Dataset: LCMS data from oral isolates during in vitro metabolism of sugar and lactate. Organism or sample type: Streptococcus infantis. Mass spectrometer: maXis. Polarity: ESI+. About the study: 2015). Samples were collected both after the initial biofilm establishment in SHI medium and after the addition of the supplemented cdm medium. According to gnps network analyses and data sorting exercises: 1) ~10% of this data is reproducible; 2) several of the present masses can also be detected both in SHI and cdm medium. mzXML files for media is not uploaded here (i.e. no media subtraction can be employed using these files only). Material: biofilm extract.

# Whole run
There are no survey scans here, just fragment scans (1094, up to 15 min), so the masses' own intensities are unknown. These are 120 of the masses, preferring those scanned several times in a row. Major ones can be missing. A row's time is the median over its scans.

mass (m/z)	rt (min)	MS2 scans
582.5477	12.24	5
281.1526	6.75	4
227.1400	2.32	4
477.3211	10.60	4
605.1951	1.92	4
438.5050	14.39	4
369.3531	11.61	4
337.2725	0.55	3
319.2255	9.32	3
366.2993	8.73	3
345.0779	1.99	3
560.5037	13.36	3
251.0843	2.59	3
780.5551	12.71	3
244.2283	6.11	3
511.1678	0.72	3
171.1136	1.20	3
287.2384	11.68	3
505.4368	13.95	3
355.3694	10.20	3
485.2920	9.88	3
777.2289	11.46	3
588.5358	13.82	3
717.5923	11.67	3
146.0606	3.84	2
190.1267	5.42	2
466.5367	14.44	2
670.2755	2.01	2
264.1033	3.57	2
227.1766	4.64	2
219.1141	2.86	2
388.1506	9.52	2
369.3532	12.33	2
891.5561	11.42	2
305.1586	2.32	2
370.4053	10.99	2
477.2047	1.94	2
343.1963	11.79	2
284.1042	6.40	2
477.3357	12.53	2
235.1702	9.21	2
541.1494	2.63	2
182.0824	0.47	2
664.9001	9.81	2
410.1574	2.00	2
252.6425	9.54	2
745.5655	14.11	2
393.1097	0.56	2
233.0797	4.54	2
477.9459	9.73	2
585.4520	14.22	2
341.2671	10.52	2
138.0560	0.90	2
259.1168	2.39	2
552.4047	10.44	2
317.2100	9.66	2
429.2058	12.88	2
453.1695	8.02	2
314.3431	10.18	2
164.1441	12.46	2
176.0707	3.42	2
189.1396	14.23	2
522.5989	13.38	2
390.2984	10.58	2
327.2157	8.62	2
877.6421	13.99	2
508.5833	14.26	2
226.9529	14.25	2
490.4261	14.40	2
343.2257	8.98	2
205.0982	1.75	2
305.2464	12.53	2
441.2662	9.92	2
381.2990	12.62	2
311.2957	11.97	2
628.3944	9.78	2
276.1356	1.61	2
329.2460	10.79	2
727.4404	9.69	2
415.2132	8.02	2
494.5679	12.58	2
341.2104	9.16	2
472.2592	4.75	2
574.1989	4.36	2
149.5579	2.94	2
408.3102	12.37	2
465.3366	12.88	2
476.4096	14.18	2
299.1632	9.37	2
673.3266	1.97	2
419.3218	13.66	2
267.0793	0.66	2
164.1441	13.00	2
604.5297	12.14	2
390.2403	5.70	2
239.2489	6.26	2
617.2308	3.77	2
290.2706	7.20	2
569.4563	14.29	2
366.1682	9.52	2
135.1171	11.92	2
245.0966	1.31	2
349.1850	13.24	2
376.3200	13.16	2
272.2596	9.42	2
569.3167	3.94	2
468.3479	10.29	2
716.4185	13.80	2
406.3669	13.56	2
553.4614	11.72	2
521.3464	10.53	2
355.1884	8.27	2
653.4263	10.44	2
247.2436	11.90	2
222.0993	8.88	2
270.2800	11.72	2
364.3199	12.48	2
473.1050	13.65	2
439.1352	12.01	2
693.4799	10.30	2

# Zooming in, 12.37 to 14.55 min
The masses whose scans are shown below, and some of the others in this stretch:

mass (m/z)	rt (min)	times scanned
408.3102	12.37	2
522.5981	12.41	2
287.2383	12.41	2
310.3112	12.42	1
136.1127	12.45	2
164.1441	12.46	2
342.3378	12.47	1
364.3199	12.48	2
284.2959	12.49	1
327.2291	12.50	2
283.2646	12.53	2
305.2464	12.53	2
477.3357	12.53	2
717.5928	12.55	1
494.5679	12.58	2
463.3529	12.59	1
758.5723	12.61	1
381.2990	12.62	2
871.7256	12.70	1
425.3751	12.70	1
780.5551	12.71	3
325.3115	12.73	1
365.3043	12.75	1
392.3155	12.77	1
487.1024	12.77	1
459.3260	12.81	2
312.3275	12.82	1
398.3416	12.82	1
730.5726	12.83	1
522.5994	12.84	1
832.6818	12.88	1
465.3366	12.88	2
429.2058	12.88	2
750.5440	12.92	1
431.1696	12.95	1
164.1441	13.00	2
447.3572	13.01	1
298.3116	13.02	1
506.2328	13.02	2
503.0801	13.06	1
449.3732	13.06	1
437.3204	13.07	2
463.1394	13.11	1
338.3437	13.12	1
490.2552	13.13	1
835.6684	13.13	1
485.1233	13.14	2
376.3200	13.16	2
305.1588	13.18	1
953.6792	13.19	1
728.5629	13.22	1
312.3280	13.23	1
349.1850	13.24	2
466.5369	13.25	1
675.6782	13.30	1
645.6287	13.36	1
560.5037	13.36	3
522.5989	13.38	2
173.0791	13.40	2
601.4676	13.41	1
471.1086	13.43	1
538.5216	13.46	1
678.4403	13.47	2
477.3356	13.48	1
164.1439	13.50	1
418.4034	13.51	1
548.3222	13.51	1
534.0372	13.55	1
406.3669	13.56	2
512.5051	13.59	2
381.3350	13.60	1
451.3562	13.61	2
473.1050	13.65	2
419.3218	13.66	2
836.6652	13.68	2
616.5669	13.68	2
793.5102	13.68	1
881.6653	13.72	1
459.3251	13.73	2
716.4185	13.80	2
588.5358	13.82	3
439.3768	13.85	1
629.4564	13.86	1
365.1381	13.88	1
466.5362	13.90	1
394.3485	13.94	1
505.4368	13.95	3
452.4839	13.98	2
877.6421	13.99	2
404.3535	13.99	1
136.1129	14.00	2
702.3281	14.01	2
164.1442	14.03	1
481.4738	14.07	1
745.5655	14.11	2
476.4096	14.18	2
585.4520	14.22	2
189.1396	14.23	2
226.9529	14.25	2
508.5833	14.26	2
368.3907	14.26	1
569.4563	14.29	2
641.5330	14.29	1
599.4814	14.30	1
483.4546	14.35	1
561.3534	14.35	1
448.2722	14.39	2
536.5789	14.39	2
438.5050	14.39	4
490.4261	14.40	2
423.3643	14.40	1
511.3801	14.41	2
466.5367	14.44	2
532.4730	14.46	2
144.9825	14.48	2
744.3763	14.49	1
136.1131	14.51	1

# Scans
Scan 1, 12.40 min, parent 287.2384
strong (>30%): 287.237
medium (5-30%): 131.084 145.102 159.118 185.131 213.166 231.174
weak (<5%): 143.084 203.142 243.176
Ion formula C20H31O+; adduct and structure open. (p = 1.00).
Peaks: 131.084 C10H11+; 143.084 C11H11+; 145.102 C11H13+; 159.118 C12H15+; 185.131 C14H17+; 203.142 C14H19O+ loss of C6H12; 231.174 C16H23O+ loss of C4H8; 243.176 C17H23O+ loss of C3H8; 287.237 precursor

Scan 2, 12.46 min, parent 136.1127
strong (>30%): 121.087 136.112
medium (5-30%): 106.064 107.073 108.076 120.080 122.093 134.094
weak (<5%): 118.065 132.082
Ion formula C9H14N+; adduct and structure open. This scan alone may not settle the call. (p = 0.90).
Peaks: 106.064 C7H8N+ loss of C2H6; 120.080 C8H10N+ loss of CH4; 136.112 precursor

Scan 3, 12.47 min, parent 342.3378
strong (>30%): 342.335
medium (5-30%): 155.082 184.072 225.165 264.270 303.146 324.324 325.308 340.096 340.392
Precursor loses NH3 to 325.308, H2O to 324.324.

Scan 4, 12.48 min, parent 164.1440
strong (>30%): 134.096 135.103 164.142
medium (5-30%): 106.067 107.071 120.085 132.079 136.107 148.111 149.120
Ion C11H18N+, likely [M+H]+ of C11H17N; structure open. (p = 0.99). Likely class: Pyridines and derivatives.
Peaks: 106.067 C7H8N+ loss of C4H10; 134.096 C9H12N+ loss of C2H6; 148.111 C10H14N+ loss of CH4; 164.142 precursor

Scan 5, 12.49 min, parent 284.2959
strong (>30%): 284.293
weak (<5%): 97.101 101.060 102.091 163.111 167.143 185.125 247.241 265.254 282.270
Tentative composition C18H38NO+.

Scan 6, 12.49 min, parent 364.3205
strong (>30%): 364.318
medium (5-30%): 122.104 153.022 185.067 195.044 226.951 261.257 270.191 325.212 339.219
Tentative composition C21H43NNaO2+. Another ion of the same compound would help confirm this.

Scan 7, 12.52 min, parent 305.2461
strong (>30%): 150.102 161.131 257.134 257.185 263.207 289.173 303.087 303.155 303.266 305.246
Ion formula C18H34NaO2+; adduct and structure open. Another ion of the same compound would help confirm this.

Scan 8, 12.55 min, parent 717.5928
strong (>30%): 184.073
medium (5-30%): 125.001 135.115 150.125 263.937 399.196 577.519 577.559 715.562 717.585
sphingomyelin; SM 35:1;O2; C40H81N2O6P; [M+H]+.

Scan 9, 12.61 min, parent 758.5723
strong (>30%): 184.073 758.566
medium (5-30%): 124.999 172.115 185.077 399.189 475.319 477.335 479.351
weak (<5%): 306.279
PC 34:2, C42H80NO8P, [M+H]+; phosphatidylcholine by its class-specific fragments.
Peaks: 124.999 C2H6O4P+; 184.073 C5H15NO4P+; 306.279 C20H36NO+; 475.319 C25H48O6P+; 477.335 C25H50O6P+; 479.351 C25H52O6P+; 758.566 precursor

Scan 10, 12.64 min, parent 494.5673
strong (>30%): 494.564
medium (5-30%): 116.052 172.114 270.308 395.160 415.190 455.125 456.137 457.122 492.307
Tentative composition C34H72N+. This scan alone may not settle the call.

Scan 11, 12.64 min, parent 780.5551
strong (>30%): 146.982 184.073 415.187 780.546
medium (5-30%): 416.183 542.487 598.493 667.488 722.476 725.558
Ion formula C42H80NNaO8P+; adduct and structure open. (p = 0.92). Likely class: Glycerophospholipids. Another ion of the same compound would help confirm this.
Peaks: 722.476 C38H70NNaO8P+ loss of C4H10; 780.546 precursor

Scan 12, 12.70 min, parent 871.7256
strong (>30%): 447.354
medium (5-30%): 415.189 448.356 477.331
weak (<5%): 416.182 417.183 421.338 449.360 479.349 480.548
Tentative composition C50H96N4NaO6+. Another ion of the same compound would help confirm this. (p = 0.68)

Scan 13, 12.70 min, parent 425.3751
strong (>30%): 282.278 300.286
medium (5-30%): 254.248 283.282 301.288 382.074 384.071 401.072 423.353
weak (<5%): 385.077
Ion C25H49N2O3+, likely [M+H]+ of C25H48N2O3; structure open. (p = 0.73).
Peaks: 254.248 C16H32NO+; 282.278 C18H36NO+; 300.286 C18H38NO2+

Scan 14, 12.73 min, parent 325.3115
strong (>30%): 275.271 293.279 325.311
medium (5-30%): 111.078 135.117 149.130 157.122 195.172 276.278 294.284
Probably FA 20:1 methyl ester, C21H40O2, as [M+H]+. Some main peaks are unassigned, so the spectrum may be mixed.

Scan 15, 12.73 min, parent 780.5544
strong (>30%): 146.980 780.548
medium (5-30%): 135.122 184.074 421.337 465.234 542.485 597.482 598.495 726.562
Tentative composition C44H79NO8P+.

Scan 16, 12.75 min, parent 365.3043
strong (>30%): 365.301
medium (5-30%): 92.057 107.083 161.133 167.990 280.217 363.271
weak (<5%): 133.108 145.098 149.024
Not annotated.

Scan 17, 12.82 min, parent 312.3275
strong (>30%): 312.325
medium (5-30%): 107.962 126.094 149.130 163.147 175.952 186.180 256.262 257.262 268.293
Tentative composition C20H42NO+. This scan alone may not settle the call.

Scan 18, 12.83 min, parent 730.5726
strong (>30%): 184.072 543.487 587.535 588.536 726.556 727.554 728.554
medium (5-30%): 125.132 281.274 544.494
Tentative composition C41H81NO7P+. This scan alone may not settle the call.

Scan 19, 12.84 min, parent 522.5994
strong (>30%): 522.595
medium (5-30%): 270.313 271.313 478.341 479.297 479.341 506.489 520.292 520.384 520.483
Tentative composition C36H76N+. This scan alone may not settle the call.

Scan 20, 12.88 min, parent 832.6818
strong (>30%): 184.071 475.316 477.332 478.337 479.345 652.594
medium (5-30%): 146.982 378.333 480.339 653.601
Tentatively the lipid PC 39:0 (C47H94NO8P, [M+H]+). (p = 0.57).
Peaks: 184.071 C5H15NO4P+; 378.333 C24H44NO2+; 475.316 C25H48O6P+; 477.332 C25H50O6P+; 479.345 C25H52O6P+; 480.339 C24H51NO6P+

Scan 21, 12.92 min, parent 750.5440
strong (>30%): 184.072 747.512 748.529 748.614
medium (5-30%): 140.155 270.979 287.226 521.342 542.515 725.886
Tentative composition C43H77NO7P+.

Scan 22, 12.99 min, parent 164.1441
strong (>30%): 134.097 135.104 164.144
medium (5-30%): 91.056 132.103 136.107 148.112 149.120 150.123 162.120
Ion C11H18N+, likely [M+H]+ of C11H17N; structure open. This scan alone may not settle the call. (p = 0.91).
Peaks: 134.097 C9H12N+ loss of C2H6; 148.112 C10H14N+ loss of CH4; 164.144 precursor

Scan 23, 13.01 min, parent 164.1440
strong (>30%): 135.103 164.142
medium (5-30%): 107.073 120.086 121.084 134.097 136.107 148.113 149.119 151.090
Ion C11H18N+, likely [M+H]+ of C11H17N; structure open. (p = 0.95).
Peaks: 134.097 C9H12N+ loss of C2H6; 148.113 C10H14N+ loss of CH4; 164.142 precursor

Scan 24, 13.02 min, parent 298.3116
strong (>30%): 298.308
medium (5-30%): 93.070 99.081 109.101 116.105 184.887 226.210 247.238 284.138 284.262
Tentative composition C19H40NO+. This scan alone may not settle the call.

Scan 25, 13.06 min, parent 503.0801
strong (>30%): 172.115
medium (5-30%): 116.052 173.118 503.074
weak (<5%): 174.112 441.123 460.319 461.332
Formula candidates: C19H23N2O10S2+, score 0.09.

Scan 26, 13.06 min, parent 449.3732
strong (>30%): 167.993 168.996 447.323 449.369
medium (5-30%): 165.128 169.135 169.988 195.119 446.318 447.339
Unknown.

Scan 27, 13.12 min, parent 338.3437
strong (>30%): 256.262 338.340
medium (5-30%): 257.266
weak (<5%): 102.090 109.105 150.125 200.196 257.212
Tentatively N-cyclohexylhexadecanamide, CCCCCCCCCCCCCCCC(=O)NC1CCCCC1 or a related isomer (C22H43NO, [M+H]+). This scan alone may not settle the call. (p = 0.67).
Peaks: 102.090 C5H12NO+; 256.262 C16H34NO+ loss of C6H10; 338.340 precursor

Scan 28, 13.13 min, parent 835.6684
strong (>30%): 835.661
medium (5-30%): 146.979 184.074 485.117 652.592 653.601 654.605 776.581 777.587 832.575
Tentatively the lipid SM 42:2;O2 (C47H93N2O6P, [M+Na]+). (p = 0.57).
Peaks: 777.587 C43H83N2NaO6P+ loss of C4H10; 835.661 precursor

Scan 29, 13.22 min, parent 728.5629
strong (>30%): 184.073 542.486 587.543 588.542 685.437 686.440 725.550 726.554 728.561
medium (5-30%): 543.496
Tentative composition C41H79NO7P+.

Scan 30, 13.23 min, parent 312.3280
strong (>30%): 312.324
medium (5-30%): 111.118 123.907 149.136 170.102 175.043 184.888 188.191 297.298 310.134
Tentative composition C20H42NO+. This scan alone may not settle the call.

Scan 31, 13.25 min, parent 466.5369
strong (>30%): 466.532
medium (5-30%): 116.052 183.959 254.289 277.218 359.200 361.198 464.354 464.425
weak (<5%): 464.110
Tentative composition C32H68N+. This scan alone may not settle the call.

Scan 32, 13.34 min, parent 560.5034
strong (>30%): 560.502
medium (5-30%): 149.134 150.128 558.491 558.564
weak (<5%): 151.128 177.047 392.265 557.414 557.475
Ion formula C34H67NNaO3+; adduct and structure open. Another ion of the same compound would help confirm this.

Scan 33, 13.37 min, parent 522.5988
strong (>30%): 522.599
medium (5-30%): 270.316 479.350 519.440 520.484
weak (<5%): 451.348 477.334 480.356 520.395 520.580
Tentative composition C36H76N+.

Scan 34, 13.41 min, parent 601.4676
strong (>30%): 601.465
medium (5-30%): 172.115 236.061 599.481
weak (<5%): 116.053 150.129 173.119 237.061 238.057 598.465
By mass alone: 150.129 C10H16N+.

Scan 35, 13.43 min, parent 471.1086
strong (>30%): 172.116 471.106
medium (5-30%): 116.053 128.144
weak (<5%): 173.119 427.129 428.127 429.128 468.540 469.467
By mass alone: 128.144 C8H18N+. Formula candidates: C19H23N2O10S+, score 0.16.

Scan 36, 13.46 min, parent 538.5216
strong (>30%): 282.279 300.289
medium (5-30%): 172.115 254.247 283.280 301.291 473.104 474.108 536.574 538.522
Ion C34H68NO3+, likely [M+H]+ of C34H67NO3; structure open. (p = 0.90). Likely class: Fatty Acyls. This scan alone may not settle the call.
Peaks: 254.247 C16H32NO+; 282.279 C18H36NO+; 300.289 C18H38NO2+; 538.522 precursor
Possible structures for C34H67NO3 [M+H]+ (probability): 2-(hexadecanoylamino)ethyl hexadecanoate, CCCCCCCCCCCCCCCC(=O)NCCOC(=O)CCCCCCCCCCCCCCC, p=0.14; something else, p=0.86

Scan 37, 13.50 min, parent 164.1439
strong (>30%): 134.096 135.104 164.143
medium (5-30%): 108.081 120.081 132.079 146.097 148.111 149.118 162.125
Ion C11H18N+, likely [M+H]+ of C11H17N; structure open. (p = 0.98). Likely class: Pyridines and derivatives.
Peaks: 108.081 C7H10N+ loss of C4H8; 120.081 C8H10N+ loss of C3H8; 134.096 C9H12N+ loss of C2H6; 148.111 C10H14N+ loss of CH4; 164.143 precursor

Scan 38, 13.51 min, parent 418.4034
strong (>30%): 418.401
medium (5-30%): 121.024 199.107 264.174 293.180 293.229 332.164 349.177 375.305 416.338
Tentative composition C26H53NNaO+. Another ion of the same compound would help confirm this.

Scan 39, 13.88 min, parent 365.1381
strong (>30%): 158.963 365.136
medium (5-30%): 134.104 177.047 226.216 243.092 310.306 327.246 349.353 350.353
No annotation.

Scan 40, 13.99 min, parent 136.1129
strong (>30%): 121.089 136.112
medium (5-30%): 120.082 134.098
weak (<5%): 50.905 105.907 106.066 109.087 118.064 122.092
Ion formula C9H14N+; adduct and structure open. (p = 1.00). Likely class: Pyridines and derivatives.
Peaks: 106.066 C7H8N+ loss of C2H6; 120.082 C8H10N+ loss of CH4; 136.112 precursor

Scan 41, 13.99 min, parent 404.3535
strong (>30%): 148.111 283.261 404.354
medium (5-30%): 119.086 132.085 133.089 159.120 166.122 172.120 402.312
Tentative composition C26H46NO2+. (p = 0.68).
Peaks: 119.086 C9H11+; 148.111 C10H14N+; 166.122 C10H16NO+; 283.261 C18H35O2+; 404.354 precursor
Possible structures for C26H45NO2 [M+H]+ (probability): CCCCCCCCCCCCCCCC(=O)OCCN(CC)c1ccccc1 (in silico), p=0.05; CCCCCCCCCCCCCCCC(=O)OCCN(C)Cc1ccccc1 (in silico), p=0.03; something else, p=0.92

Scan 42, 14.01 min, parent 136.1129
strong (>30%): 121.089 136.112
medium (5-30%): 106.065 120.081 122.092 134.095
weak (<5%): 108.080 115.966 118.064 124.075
Ion formula C9H14N+; adduct and structure open. (p = 1.00). Likely class: Pyridines and derivatives.
Peaks: 106.065 C7H8N+ loss of C2H6; 108.080 C7H10N+ loss of C2H4; 120.081 C8H10N+ loss of CH4; 136.112 precursor

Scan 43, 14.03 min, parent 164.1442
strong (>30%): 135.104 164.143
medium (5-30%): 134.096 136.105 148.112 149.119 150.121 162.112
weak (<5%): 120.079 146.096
Ion C11H18N+, likely [M+H]+ of C11H17N; structure open. (p = 0.97). Likely class: Pyridines and derivatives.
Peaks: 120.079 C8H10N+ loss of C3H8; 134.096 C9H12N+ loss of C2H6; 148.112 C10H14N+ loss of CH4; 164.143 precursor

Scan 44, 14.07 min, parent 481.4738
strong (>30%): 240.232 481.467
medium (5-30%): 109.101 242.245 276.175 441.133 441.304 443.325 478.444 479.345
Formula candidates: C30H61N2O2+, score 0.38.

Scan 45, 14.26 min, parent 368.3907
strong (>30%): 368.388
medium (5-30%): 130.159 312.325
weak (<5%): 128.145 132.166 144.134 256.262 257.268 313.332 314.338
Tentative composition C24H50NO+. (p = 0.80).
Peaks: 128.145 C8H18N+; 130.159 C8H20N+; 256.262 C16H34NO+; 312.325 C20H42NO+ loss of C4H8; 314.338 C20H44NO+ loss of C4H6; 368.388 precursor

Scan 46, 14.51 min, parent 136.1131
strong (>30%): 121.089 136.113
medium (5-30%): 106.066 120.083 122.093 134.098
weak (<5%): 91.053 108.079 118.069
Ion formula C9H14N+; adduct and structure open. (p = 1.00).
Peaks: 91.053 C7H7+ loss of C2H7N; 106.066 C7H8N+ loss of C2H6; 136.113 precursor

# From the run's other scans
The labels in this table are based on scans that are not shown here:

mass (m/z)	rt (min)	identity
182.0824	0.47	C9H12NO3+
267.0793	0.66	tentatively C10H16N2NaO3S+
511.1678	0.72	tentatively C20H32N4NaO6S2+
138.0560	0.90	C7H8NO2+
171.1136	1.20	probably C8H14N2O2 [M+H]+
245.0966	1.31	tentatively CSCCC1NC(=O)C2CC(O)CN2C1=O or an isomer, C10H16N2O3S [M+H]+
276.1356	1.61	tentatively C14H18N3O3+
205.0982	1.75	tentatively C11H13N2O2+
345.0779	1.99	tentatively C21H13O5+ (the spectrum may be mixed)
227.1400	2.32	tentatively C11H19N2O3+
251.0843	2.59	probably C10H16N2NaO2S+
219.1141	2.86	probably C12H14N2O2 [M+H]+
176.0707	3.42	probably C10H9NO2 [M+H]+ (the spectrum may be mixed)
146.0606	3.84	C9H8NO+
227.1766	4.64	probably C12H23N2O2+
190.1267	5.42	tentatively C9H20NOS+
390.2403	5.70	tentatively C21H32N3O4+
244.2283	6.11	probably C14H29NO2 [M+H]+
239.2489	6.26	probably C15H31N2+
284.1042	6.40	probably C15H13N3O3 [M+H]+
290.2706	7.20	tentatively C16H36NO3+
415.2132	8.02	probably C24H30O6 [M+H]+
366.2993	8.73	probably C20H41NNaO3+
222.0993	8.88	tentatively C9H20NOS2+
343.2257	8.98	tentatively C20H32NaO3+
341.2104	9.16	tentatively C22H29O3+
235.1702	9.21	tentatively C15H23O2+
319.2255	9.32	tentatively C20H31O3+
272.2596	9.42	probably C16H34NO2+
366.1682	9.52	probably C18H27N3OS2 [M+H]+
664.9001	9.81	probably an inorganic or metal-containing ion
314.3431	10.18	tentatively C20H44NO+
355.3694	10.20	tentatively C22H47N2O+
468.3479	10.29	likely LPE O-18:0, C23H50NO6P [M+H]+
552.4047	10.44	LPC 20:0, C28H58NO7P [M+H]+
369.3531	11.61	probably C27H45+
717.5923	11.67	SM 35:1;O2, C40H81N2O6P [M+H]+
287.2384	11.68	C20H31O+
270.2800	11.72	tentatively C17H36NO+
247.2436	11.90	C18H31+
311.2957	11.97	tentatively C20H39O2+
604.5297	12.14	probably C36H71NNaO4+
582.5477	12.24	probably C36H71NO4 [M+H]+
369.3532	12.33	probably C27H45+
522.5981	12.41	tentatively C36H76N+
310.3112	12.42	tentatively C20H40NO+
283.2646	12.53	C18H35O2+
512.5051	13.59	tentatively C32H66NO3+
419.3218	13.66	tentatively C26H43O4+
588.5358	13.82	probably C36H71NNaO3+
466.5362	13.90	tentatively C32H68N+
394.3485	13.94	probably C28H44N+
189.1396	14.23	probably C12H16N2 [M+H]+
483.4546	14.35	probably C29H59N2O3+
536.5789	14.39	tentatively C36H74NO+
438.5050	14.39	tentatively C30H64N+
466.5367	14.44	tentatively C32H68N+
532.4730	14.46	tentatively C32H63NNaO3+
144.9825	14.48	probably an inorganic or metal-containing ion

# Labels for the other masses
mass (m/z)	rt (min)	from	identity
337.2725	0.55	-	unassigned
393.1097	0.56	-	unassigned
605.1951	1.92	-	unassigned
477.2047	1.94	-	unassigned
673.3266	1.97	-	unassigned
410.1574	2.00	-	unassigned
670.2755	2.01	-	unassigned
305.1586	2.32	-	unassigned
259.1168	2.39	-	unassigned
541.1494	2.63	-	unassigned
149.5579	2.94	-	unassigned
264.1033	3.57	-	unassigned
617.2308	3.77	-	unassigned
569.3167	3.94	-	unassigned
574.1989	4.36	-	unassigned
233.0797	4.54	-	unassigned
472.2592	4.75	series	likely a PEG-type polymer or detergent, in a series with steps of C2H4O
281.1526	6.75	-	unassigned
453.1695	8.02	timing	probably [M+K]+ of the molecule that gives 415.2132 (C24H30O6)
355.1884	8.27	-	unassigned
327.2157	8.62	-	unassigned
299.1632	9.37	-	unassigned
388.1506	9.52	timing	probably [M+Na]+ of the molecule that gives 366.1682 (C18H27N3OS2)
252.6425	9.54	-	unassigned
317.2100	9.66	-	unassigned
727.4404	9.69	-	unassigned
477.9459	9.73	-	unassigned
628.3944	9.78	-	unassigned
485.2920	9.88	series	likely a PEG-type polymer or detergent, in a series with steps of C2H4O
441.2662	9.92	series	likely a PEG-type polymer or detergent, in a series with steps of C2H4O
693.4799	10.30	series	likely a PEG-type polymer or detergent, in a series with steps of C2H4O
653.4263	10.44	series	likely a PEG-type polymer or detergent, in a series with steps of C2H4O
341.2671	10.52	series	likely a PEG-type polymer or detergent, in a series with steps of C2H4O
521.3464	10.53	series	likely a PEG-type polymer or detergent, in a series with steps of C2H4O
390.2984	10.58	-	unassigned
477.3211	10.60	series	likely a PEG-type polymer or detergent, in a series with steps of C2H4O
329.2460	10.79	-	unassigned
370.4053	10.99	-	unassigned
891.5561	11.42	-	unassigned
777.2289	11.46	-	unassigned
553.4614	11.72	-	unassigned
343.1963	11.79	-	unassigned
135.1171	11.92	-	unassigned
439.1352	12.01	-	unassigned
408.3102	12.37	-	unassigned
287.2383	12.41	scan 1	C20H31O+
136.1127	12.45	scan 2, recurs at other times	probably C9H14N+ (perhaps background, or a peak's tail)
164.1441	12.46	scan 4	probably C11H17N [M+H]+
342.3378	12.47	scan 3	unassigned
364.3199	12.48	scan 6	tentatively C21H43NNaO2+
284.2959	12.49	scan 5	tentatively C18H38NO+
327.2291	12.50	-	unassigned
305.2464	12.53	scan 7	probably C18H34NaO2+
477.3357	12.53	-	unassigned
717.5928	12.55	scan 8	SM 35:1;O2, C40H81N2O6P [M+H]+
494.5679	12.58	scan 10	tentatively C34H72N+
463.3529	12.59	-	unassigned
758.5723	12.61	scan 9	PC 34:2, C42H80NO8P [M+H]+
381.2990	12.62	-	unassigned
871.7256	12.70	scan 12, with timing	probably [2M+Na]+ of the molecule that gives 425.3751 (C25H48N2O3)
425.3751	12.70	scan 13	probably C25H48N2O3 [M+H]+
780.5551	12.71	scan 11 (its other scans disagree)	probably C42H80NNaO8P+
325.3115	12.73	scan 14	likely FA 20:1 methyl ester, C21H40O2 [M+H]+ (the spectrum may be mixed)
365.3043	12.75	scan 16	unassigned
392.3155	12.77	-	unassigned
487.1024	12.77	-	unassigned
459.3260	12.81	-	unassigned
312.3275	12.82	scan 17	tentatively C20H42NO+
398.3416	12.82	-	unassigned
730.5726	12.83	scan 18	tentatively C41H81NO7P+
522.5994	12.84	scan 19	tentatively C36H76N+
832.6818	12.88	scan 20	tentatively PC 39:0, C47H94NO8P [M+H]+
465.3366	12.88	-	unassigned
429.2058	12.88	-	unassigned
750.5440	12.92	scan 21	tentatively C43H77NO7P+
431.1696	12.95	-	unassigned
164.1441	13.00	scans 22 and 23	probably C11H17N [M+H]+
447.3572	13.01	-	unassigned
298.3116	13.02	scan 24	tentatively C19H40NO+
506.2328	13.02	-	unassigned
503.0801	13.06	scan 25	unassigned
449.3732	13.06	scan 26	unassigned
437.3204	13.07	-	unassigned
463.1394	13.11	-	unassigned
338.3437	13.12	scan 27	tentatively N-cyclohexylhexadecanamide or an isomer, C22H43NO [M+H]+, usually a lab contaminant
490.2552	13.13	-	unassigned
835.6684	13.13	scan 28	tentatively SM 42:2;O2, C47H93N2O6P [M+Na]+
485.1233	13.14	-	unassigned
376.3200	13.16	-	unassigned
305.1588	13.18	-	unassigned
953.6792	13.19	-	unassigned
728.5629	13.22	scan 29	tentatively C41H79NO7P+
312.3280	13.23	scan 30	tentatively C20H42NO+
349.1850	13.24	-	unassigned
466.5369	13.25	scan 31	tentatively C32H68N+
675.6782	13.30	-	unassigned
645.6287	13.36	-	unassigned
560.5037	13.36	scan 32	probably C34H67NNaO3+
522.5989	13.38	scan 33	tentatively C36H76N+
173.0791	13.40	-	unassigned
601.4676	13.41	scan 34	unassigned
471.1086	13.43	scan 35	unassigned
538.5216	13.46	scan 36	probably C34H67NO3 [M+H]+
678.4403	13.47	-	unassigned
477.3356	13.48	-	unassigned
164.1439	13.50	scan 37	probably C11H17N [M+H]+
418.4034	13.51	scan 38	tentatively C26H53NNaO+
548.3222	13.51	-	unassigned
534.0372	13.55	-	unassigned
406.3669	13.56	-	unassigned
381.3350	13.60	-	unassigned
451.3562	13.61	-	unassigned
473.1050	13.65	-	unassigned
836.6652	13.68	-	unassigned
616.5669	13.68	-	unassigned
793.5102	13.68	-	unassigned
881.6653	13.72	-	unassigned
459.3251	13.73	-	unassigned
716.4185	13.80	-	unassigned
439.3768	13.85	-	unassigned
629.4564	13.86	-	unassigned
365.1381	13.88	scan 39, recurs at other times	unassigned (perhaps background, or a peak's tail)
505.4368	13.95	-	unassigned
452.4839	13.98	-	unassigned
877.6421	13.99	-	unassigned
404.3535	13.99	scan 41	tentatively C26H46NO2+
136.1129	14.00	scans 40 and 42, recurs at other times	C9H14N+ (perhaps background, or a peak's tail)
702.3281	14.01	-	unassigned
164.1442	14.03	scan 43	probably C11H17N [M+H]+
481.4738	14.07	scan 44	unassigned
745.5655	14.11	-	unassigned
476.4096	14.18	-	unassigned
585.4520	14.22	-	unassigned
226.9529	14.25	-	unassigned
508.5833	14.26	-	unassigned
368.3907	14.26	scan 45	tentatively C24H50NO+
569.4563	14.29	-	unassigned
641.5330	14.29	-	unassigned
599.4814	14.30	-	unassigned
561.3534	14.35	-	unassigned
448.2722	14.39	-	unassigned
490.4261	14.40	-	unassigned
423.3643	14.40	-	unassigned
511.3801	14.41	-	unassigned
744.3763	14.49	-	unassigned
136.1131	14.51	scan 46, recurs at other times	C9H14N+ (perhaps background, or a peak's tail)

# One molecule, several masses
- At 8.02 min, 2 masses probably come from one molecule, C24H30O6: 415.2132 [M+H]+ and 453.1695 [M+K]+.
- At 9.52 min, 2 masses probably come from one molecule, C18H27N3OS2: 366.1682 [M+H]+ and 388.1506 [M+Na]+.
- At 12.70 min, 2 masses probably come from one molecule, C25H48N2O3: 425.3751 [M+H]+ and 871.7256 [2M+Na]+.